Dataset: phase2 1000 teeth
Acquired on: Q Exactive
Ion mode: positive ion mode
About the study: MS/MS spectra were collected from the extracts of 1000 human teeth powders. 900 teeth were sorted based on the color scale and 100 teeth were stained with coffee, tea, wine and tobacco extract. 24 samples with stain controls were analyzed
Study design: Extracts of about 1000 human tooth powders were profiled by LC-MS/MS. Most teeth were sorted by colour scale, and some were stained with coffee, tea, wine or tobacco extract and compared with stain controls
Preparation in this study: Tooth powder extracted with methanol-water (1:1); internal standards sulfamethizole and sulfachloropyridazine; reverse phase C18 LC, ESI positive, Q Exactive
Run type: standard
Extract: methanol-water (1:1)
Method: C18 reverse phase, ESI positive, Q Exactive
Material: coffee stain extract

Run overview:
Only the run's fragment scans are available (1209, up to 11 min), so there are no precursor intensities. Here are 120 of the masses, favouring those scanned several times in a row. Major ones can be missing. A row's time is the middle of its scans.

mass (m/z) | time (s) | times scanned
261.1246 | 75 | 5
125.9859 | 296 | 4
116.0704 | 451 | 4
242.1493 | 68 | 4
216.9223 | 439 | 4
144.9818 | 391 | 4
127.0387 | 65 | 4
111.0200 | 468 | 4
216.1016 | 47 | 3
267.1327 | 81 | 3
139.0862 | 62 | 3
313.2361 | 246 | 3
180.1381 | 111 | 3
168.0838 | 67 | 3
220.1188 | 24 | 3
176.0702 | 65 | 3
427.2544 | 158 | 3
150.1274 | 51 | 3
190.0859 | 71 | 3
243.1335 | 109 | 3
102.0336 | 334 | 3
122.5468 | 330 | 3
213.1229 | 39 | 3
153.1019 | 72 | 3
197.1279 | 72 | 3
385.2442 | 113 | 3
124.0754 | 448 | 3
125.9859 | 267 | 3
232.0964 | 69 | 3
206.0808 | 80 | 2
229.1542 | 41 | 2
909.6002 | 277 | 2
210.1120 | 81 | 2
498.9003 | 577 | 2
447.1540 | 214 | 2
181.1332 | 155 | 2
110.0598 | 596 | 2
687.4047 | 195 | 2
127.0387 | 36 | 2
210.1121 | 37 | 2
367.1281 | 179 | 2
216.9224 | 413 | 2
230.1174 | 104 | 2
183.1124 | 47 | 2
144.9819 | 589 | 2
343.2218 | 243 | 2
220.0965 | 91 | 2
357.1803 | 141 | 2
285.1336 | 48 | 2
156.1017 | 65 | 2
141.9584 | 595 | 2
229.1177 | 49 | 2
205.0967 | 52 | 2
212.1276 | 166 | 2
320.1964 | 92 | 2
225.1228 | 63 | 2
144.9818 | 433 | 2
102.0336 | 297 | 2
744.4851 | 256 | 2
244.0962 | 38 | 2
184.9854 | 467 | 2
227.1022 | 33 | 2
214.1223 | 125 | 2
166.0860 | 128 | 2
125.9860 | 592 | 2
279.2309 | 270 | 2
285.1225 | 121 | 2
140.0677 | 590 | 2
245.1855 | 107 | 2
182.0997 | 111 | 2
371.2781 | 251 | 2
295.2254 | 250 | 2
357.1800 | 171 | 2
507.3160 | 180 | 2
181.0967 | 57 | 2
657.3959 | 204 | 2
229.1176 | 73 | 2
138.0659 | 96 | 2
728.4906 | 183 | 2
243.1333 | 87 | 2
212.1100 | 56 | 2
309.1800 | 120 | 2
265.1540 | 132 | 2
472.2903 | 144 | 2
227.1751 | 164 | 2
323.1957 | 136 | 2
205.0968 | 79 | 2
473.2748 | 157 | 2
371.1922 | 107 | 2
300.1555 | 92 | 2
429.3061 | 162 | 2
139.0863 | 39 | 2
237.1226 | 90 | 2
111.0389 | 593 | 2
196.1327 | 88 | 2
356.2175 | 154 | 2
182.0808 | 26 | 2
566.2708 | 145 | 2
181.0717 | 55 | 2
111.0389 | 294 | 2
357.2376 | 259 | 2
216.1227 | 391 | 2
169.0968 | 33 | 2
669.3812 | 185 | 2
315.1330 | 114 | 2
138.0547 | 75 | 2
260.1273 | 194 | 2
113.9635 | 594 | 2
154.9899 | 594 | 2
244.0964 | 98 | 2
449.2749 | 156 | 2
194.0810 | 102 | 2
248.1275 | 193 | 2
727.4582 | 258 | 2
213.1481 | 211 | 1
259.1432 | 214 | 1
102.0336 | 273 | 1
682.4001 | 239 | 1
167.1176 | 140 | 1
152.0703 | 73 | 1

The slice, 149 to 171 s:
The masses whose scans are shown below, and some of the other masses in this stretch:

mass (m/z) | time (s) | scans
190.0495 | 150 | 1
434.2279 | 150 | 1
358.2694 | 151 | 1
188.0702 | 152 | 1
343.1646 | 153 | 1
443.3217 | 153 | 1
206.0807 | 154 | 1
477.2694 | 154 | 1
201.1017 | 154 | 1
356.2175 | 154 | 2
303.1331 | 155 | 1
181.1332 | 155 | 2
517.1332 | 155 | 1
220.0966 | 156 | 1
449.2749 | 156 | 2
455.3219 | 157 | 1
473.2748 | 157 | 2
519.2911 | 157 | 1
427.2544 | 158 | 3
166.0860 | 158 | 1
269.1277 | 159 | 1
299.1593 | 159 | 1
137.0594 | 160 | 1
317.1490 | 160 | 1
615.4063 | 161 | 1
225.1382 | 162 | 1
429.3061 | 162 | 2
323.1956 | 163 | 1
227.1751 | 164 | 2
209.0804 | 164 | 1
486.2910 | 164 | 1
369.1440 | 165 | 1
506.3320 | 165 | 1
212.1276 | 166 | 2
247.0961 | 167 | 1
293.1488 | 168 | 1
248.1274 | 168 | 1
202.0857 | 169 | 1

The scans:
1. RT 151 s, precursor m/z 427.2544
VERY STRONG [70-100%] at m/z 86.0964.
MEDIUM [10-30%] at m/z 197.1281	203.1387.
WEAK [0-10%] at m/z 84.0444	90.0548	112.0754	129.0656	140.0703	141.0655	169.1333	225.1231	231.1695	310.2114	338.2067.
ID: Likely formula C20H34N4O6 ([M+H]+, ion C20H35N4O6+). (p = 0.87).
Assigned peaks: 86.0964 C5H12N+; 169.1333 C9H17N2O+; 197.1281 C10H17N2O2+; 203.1387 C9H19N2O3+; 338.2067 C17H28N3O4+

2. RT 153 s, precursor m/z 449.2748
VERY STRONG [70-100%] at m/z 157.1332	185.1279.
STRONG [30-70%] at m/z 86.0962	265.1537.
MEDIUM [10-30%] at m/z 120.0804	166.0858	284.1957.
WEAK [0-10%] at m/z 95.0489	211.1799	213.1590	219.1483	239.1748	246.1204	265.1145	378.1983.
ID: Likely formula C23H36N4O5 ([M+H]+, ion C23H37N4O5+). (p = 0.99).
Assigned peaks: 86.0962 C5H12N+; 120.0804 C8H10N+; 157.1332 C8H17N2O+; 166.0858 C9H12NO2+; 185.1279 C9H17N2O2+; 239.1748 C13H23N2O2+; 265.1537 C14H21N2O3+; 284.1957 C14H26N3O3+

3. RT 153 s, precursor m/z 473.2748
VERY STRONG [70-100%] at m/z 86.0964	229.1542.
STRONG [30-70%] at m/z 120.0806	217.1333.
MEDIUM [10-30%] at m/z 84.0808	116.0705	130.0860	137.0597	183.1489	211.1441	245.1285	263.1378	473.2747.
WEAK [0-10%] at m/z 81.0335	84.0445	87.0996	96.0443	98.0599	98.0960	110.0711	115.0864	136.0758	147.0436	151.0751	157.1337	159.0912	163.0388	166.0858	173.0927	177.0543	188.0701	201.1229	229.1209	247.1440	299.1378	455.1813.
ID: Likely formula C25H36N4O5 ([M+H]+, ion C25H37N4O5+). (p = 0.88). Class: Polypeptides. A better scan would help confirm this.
Possible structures for C25H36N4O5 [M+H]+ (probability): CCC(C)C(NC(=O)C1CCCN1C(=O)C(Cc1ccccc1)NC(=O)C1CCCN1)C(=O)O (in silico) (0.15); CC(C)CC(NC(=O)C1CCCN1C(=O)C(Cc1ccccc1)NC(=O)C1CCCN1)C(=O)O (in silico) (0.03); other (0.82)
Assigned peaks: 81.0335 C5H5O+; 84.0445 C4H6NO+; 84.0808 C5H10N+; 86.0964 C5H12N+; 96.0443 C5H6NO+; 98.0599 C5H8NO+; 98.0960 C6H12N+; 110.0711 C5H8N3+; 115.0864 C5H11N2O+; 116.0705 C5H10NO2+; 120.0806 C8H10N+; 130.0860 C6H12NO2+; 136.0758 C8H10NO+; 137.0597 C8H9O2+; 147.0436 C9H7O2+; 151.0751 C9H11O2+; 157.1337 C8H17N2O+; 159.0912 C10H11N2+; 163.0388 C9H7O3+; 166.0858 C9H12NO2+; 173.0927 C7H13N2O3+; 177.0543 C10H9O3+; 183.1489 C10H19N2O+; 188.0701 C11H10NO2+; 201.1229 C9H17N2O3+; 211.1441 C11H19N2O2+; 217.1333 C13H17N2O+; 229.1542 C11H21N2O3+; 245.1285 C14H17N2O2+; 247.1440 C14H19N2O2+; 263.1378 C14H19N2O3+; 299.1378 C17H19N2O3+; 473.2747 C25H37N4O5+ (precursor)

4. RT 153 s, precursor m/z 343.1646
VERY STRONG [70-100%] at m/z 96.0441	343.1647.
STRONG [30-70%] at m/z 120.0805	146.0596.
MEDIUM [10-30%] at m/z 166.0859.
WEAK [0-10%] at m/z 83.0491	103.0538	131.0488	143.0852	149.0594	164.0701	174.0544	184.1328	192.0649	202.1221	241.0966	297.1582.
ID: Likely formula C19H22N2O4 ([M+H]+, ion C19H23N2O4+). (p = 0.86). Class: Carboxylic acids and derivatives.
Assigned peaks: 83.0491 C5H7O+; 96.0441 C5H6NO+; 120.0805 C8H10N+; 146.0596 C9H8NO+; 166.0859 C9H12NO2+; 192.0649 C10H10NO3+; 343.1647 C19H23N2O4+ (precursor)

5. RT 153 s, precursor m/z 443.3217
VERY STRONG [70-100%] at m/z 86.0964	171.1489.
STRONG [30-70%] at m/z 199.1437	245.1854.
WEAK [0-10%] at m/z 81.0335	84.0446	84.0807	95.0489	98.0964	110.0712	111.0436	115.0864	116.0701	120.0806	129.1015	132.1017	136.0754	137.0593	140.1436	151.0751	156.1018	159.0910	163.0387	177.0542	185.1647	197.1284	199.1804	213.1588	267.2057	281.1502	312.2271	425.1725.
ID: Likely formula C22H42N4O5 ([M+H]+, ion C22H43N4O5+). (p = 0.95).
Assigned peaks: 81.0335 C5H5O+; 86.0964 C5H12N+; 120.0806 C8H10N+; 132.1017 C6H14NO2+; 171.1489 C9H19N2O+; 185.1647 C10H21N2O+; 199.1437 C10H19N2O2+; 213.1588 C11H21N2O2+; 245.1854 C12H25N2O3+; 312.2271 C16H30N3O3+

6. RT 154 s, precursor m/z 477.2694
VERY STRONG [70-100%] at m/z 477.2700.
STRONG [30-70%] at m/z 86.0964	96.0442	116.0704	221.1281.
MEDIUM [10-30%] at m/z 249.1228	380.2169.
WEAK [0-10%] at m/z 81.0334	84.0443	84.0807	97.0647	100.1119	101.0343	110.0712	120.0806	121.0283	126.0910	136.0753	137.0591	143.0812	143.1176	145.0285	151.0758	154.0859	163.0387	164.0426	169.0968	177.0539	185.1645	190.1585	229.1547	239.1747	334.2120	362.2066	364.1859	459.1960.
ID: Best ion formula, uncertain: C24H37N4O6+. (p = 0.80).
Assigned peaks: 81.0334 C5H5O+; 84.0807 C5H10N+; 86.0964 C5H12N+; 96.0442 C5H6NO+; 97.0647 C6H9O+; 116.0704 C5H10NO2+; 120.0806 C8H10N+; 126.0910 C7H12NO+; 154.0859 C8H12NO2+; 163.0387 C9H7O3+; 169.0968 C8H13N2O2+; 221.1281 C12H17N2O2+; 239.1747 C13H23N2O2+; 249.1228 C13H17N2O3+; 334.2120 C18H28N3O3+; 362.2066 C19H28N3O4+; 380.2169 C19H30N3O5+; 477.2700 C24H37N4O6+ (precursor)

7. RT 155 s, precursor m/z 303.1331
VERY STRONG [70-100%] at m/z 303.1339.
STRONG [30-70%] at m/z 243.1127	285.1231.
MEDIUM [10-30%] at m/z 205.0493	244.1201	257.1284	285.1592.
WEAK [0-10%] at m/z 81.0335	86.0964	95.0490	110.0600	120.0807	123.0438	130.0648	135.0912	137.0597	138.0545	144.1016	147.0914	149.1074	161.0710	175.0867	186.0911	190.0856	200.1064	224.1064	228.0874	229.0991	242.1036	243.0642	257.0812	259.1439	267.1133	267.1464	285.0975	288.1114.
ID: Likely formula C16H18N2O4 ([M+H]+, ion C16H19N2O4+). (p = 0.84).
Possible structures for C16H18N2O4 [M+H]+ (probability): C=CC1=C(C)C(=CC2=C(C)C(CCC(=O)O)C(=O)N2)NC1=O (0.07); C=CC1=C(C)C(=O)NC1=CC1=C(C)C(CCC(=O)O)C(=O)N1 (0.04); other (0.89)
Assigned peaks: 81.0335 C5H5O+; 86.0964 C5H12N+; 95.0490 C6H7O+; 110.0600 C6H8NO+; 130.0648 C9H8N+; 135.0912 C8H11N2+; 137.0597 C8H9O2+; 144.1016 C7H14NO2+; 147.0914 C9H11N2+; 149.1074 C9H13N2+; 161.0710 C9H9N2O+; 175.0867 C10H11N2O+; 186.0911 C12H12NO+; 205.0493 C11H9O4+; 224.1064 C15H14NO+; 243.0642 C14H11O4+; 243.1127 C14H15N2O2+; 244.1201 C14H16N2O2+•; 257.1284 C15H17N2O2+; 259.1439 C15H19N2O2+; 267.1133 C16H15N2O2+; 285.1231 C16H17N2O3+; 303.1339 C16H19N2O4+ (precursor)

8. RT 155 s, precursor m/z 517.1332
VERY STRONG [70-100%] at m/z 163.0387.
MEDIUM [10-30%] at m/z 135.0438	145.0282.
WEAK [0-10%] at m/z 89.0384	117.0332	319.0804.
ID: [M+H]+ of C25H24O12: Isochlorogenic acid A, O=C(C=Cc1ccc(O)c(O)c1)OC1CC(O)(C(=O)O)CC(OC(=O)C=Cc2ccc(O)c(O)c2)C1O, or an isomer much like it. (p = 0.95).
Possible structures for C25H24O12 [M+H]+ (probability): Isochlorogenic acid A, O=C(C=Cc1ccc(O)c(O)c1)OC1CC(O)(C(=O)O)CC(OC(=O)C=Cc2ccc(O)c(O)c2)C1O (0.42); 3,4-di-O-caffeoylquinic acid, O=C(C=Cc1ccc(O)c(O)c1)OC1CC(O)(C(=O)O)CC(O)C1OC(=O)C=Cc1ccc(O)c(O)c1 (0.17); Cynarin, O=C(C=Cc1ccc(O)c(O)c1)OC1CC(OC(=O)C=Cc2ccc(O)c(O)c2)(C(=O)O)CC(O)C1O (0.13); 1,4-Dicaffeoylquinic acid, O=C(C=Cc1ccc(O)c(O)c1)OC1C(O)CC(OC(=O)C=Cc2ccc(O)c(O)c2)(C(=O)O)CC1O (0.06); other (0.22)
Assigned peaks: 135.0438 C8H7O2+; 145.0282 C9H5O2+; 163.0387 C9H7O3+

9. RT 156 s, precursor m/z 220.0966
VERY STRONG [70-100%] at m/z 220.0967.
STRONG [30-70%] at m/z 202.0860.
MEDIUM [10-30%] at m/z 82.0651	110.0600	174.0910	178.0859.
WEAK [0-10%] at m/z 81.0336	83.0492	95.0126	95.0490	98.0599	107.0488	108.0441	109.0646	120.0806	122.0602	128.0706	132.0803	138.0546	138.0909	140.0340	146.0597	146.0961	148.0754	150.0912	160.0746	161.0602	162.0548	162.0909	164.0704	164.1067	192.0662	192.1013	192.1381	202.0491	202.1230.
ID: Ion formula C12H14NO3+; adduct and structure open. (p = 1.00).
Assigned peaks: 81.0336 C5H5O+; 82.0651 C5H8N+; 95.0126 C5H3O2+; 95.0490 C6H7O+; 98.0599 C5H8NO+; 107.0488 C7H7O+; 108.0441 C6H6NO+; 109.0646 C7H9O+; 110.0600 C6H8NO+; 120.0806 C8H10N+; 122.0602 C7H8NO+; 128.0706 C6H10NO2+; 132.0803 C9H10N+; 138.0546 C7H8NO2+; 138.0909 C8H12NO+; 140.0340 C6H6NO3+; 146.0597 C9H8NO+; 146.0961 C10H12N+; 148.0754 C9H10NO+; 150.0912 C9H12NO+; 160.0746 C10H10NO+; 161.0602 C10H9O2+; 162.0909 C10H12NO+; 164.0704 C9H10NO2+; 164.1067 C10H14NO+; 174.0910 C11H12NO+; 178.0859 C10H12NO2+; 192.1013 C11H14NO2+; 202.0860 C12H12NO2+; 220.0967 C12H14NO3+ (precursor)

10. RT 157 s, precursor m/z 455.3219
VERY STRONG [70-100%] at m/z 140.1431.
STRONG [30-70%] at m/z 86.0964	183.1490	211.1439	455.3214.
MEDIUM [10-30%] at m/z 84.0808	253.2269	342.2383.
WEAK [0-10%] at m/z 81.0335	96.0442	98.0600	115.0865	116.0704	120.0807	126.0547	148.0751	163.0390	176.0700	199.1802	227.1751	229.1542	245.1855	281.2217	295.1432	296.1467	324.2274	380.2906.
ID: Likely formula C23H42N4O5 ([M+H]+, ion C23H43N4O5+). (p = 0.91).
Assigned peaks: 84.0808 C5H10N+; 86.0964 C5H12N+; 140.1431 C9H18N+; 183.1490 C10H19N2O+; 211.1439 C11H19N2O2+; 245.1855 C12H25N2O3+; 253.2269 C15H29N2O+; 281.2217 C16H29N2O2+; 324.2274 C17H30N3O3+; 342.2383 C17H32N3O4+; 455.3214 C23H43N4O5+ (precursor)

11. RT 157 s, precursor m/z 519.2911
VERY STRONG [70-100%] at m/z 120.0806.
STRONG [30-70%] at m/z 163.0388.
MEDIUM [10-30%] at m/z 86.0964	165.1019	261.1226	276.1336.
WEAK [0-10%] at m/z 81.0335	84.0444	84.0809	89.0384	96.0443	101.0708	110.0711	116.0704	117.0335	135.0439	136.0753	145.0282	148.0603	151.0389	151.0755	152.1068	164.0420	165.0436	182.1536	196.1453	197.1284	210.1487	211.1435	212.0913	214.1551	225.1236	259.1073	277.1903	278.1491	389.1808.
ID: Ranked ion formulas (unconfirmed): C25H39N6O6+ 0.58. Top candidate: [M+H]+ of C25H38N6O6. Under C25H39N6O6+: assigned product ions: 389.1808 C19H25N4O5+, 278.1491 C14H20N3O3+, 277.1903 C16H25N2O2+, 276.1336 C14H18N3O3+, 261.1226 C14H17N2O3+, 165.1019 C9H13N2O+, 163.0388 C9H7O3+, 145.0282 C9H5O2+, 120.0806 C8H10N+, 116.0704 C5H10NO2+, 101.0708 C4H9N2O+, 96.0443 C5H6NO+, 86.0964 C5H12N+, 84.0444 C4H6NO+.

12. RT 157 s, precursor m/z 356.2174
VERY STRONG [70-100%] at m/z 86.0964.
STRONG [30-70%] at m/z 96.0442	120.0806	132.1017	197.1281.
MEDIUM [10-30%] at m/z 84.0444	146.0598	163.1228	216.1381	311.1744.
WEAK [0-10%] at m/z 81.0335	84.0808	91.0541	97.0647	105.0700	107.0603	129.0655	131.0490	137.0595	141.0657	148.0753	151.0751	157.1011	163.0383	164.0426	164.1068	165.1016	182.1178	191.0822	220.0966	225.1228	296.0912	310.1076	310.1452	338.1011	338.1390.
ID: Likely formula C17H29N3O5 ([M+H]+, ion C17H30N3O5+). (p = 0.79).
Assigned peaks: 84.0444 C4H6NO+; 84.0808 C5H10N+; 86.0964 C5H12N+; 96.0442 C5H6NO+; 97.0647 C6H9O+; 120.0806 C8H10N+; 129.0655 C5H9N2O2+; 131.0490 C9H7O+; 132.1017 C6H14NO2+; 146.0598 C9H8NO+; 163.1228 C10H15N2+; 197.1281 C10H17N2O2+; 216.1381 C14H18NO+; 225.1228 C11H17N2O3+

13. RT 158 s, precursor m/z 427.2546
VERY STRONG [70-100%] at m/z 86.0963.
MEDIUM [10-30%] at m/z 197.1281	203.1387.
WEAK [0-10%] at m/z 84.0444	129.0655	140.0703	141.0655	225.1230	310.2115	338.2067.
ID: Likely formula C20H34N4O6 ([M+H]+, ion C20H35N4O6+). (p = 0.89).
Assigned peaks: 86.0963 C5H12N+; 197.1281 C10H17N2O2+; 203.1387 C9H19N2O3+

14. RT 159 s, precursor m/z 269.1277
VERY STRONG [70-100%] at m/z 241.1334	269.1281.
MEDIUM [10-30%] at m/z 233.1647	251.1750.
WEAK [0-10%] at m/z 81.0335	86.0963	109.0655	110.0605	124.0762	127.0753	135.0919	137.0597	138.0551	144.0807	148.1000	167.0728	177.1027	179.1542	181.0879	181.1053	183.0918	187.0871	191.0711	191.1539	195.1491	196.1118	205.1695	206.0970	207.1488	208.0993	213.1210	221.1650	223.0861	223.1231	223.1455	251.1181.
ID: Likely formula C16H16N2O2 ([M+H]+, ion C16H17N2O2+). (p = 0.88).
Possible structures for C16H16N2O2 [M+H]+ (probability): 1-butyl-9H-pyrido[3,4-b]indole-3-carboxylic acid, CCCCc1nc(C(=O)O)cc2c1[nH]c1ccccc12 (0.35); CC(C)Cc1nc(C(=O)O)cc2c1[nH]c1ccccc12 (in silico) (0.12); other (0.53)
Assigned peaks: 144.0807 C10H10N+; 196.1118 C14H14N+; 223.1231 C15H15N2+; 241.1334 C15H17N2O+; 251.1181 C16H15N2O+; 269.1281 C16H17N2O2+ (precursor)

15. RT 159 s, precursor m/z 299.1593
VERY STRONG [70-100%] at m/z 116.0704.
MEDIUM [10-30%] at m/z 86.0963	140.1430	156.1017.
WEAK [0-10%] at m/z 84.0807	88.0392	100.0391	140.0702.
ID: Likely formula C14H22N2O5 ([M+H]+, ion C14H23N2O5+). (p = 0.97).
Possible structures for C14H22N2O5 [M+H]+ (probability): CCC(C)C(NC(=O)C1CO1)C(=O)N1CCCC1C(=O)O (0.13); CC(C)CC(NC(=O)C1CO1)C(=O)N1CCCC1C(=O)O (in silico) (0.03); other (0.84)
Assigned peaks: 86.0963 C5H12N+; 116.0704 C5H10NO2+; 140.1430 C9H18N+; 156.1017 C8H14NO2+

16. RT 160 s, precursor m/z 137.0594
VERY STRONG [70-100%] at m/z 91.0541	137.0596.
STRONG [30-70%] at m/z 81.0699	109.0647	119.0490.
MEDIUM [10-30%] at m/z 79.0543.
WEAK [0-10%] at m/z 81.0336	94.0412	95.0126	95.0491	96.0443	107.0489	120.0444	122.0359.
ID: Ion formula C8H9O2+; adduct and structure open. (p = 1.00).
Assigned peaks: 79.0543 C6H7+; 81.0699 C6H9+; 91.0541 C7H7+; 107.0489 C7H7O+; 109.0647 C7H9O+; 119.0490 C8H7O+; 137.0596 C8H9O2+ (precursor)

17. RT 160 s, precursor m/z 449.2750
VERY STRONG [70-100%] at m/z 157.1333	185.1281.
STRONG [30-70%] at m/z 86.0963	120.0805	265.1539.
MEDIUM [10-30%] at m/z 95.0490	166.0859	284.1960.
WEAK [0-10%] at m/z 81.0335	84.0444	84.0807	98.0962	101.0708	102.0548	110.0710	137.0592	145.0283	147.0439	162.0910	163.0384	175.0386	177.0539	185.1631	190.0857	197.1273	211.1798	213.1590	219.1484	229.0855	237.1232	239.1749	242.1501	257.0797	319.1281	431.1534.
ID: Likely formula C23H36N4O5 ([M+H]+, ion C23H37N4O5+). (p = 0.97).
Assigned peaks: 86.0963 C5H12N+; 95.0490 C6H7O+; 102.0548 C4H8NO2+; 120.0805 C8H10N+; 157.1333 C8H17N2O+; 162.0910 C10H12NO+; 166.0859 C9H12NO2+; 185.1281 C9H17N2O2+; 190.0857 C11H12NO2+; 239.1749 C13H23N2O2+; 265.1539 C14H21N2O3+; 284.1960 C14H26N3O3+

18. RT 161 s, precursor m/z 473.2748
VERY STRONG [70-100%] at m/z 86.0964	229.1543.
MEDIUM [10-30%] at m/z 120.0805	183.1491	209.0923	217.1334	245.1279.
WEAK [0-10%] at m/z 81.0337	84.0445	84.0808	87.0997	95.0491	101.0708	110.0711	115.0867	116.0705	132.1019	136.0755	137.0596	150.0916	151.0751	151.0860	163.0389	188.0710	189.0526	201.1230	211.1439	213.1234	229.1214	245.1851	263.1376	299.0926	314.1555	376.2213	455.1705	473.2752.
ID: Likely formula C25H36N4O5 ([M+H]+, ion C25H37N4O5+). A better scan would help confirm this. (p = 0.90).
Possible structures for C25H36N4O5 [M+H]+ (probability): CCC(C)C(NC(=O)C1CCCN1C(=O)C(Cc1ccccc1)NC(=O)C1CCCN1)C(=O)O (in silico) (0.15); CC(C)CC(NC(=O)C1CCCN1C(=O)C(Cc1ccccc1)NC(=O)C1CCCN1)C(=O)O (in silico) (0.03); other (0.82)
Assigned peaks: 81.0337 C5H5O+; 84.0445 C4H6NO+; 84.0808 C5H10N+; 86.0964 C5H12N+; 101.0708 C4H9N2O+; 110.0711 C5H8N3+; 116.0705 C5H10NO2+; 120.0805 C8H10N+; 132.1019 C6H14NO2+; 136.0755 C8H10NO+; 137.0596 C8H9O2+; 151.0751 C9H11O2+; 183.1491 C10H19N2O+; 201.1230 C9H17N2O3+; 209.0923 C10H13N2O3+; 213.1234 C10H17N2O3+; 217.1334 C13H17N2O+; 229.1214 C15H17O2+; 229.1543 C11H21N2O3+; 245.1279 C14H17N2O2+; 263.1376 C14H19N2O3+; 473.2752 C25H37N4O5+ (precursor)

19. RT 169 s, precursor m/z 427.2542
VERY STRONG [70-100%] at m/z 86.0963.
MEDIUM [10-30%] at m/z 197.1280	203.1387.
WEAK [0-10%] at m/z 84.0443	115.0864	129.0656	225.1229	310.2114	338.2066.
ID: Likely formula C20H34N4O6 ([M+H]+, ion C20H35N4O6+). (p = 0.88). Class: Polypeptides.
Assigned peaks: 86.0963 C5H12N+; 197.1280 C10H17N2O2+; 203.1387 C9H19N2O3+; 338.2066 C17H28N3O4+

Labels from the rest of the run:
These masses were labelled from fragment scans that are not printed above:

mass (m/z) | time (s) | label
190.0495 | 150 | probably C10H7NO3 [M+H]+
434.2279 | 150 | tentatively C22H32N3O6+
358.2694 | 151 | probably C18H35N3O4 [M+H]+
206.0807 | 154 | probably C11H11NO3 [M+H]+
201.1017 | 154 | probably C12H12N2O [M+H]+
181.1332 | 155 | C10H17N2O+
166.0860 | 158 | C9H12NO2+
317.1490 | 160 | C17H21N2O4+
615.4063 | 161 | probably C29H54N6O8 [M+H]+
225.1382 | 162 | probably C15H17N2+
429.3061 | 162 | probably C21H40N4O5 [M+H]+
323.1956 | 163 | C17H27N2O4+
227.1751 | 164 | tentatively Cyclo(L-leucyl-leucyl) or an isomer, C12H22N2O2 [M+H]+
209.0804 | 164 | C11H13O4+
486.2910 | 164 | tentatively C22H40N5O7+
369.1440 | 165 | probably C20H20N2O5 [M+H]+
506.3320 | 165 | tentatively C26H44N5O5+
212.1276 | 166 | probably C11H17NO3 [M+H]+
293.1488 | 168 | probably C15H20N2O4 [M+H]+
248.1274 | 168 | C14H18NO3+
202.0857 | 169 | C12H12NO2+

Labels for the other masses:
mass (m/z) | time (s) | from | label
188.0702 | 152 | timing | probably [M+H-H2O]+ of the molecule that gives 206.0807 (C11H11NO3)
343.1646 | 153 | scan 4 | probably C19H22N2O4 [M+H]+
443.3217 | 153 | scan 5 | probably C22H42N4O5 [M+H]+
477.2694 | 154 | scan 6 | tentatively C24H37N4O6+
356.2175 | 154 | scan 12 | probably C17H29N3O5 [M+H]+
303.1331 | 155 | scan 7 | probably C16H18N2O4 [M+H]+
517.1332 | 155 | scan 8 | Isochlorogenic acid A or an isomer, C25H24O12 [M+H]+
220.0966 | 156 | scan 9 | C12H14NO3+
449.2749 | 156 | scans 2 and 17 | probably C23H36N4O5 [M+H]+
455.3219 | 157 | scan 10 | probably C23H42N4O5 [M+H]+
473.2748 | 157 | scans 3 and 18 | probably C25H36N4O5 [M+H]+
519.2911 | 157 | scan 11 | unknown
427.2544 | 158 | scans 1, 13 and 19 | probably C20H34N4O6 [M+H]+
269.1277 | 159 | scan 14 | probably C16H16N2O2 [M+H]+
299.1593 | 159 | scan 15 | probably C14H22N2O5 [M+H]+
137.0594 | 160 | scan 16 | C8H9O2+
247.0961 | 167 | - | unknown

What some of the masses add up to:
- At 154 s, 2 masses probably come from one molecule, C11H11NO3: 206.0807 [M+H]+ and 188.0702 [M+H-H2O]+.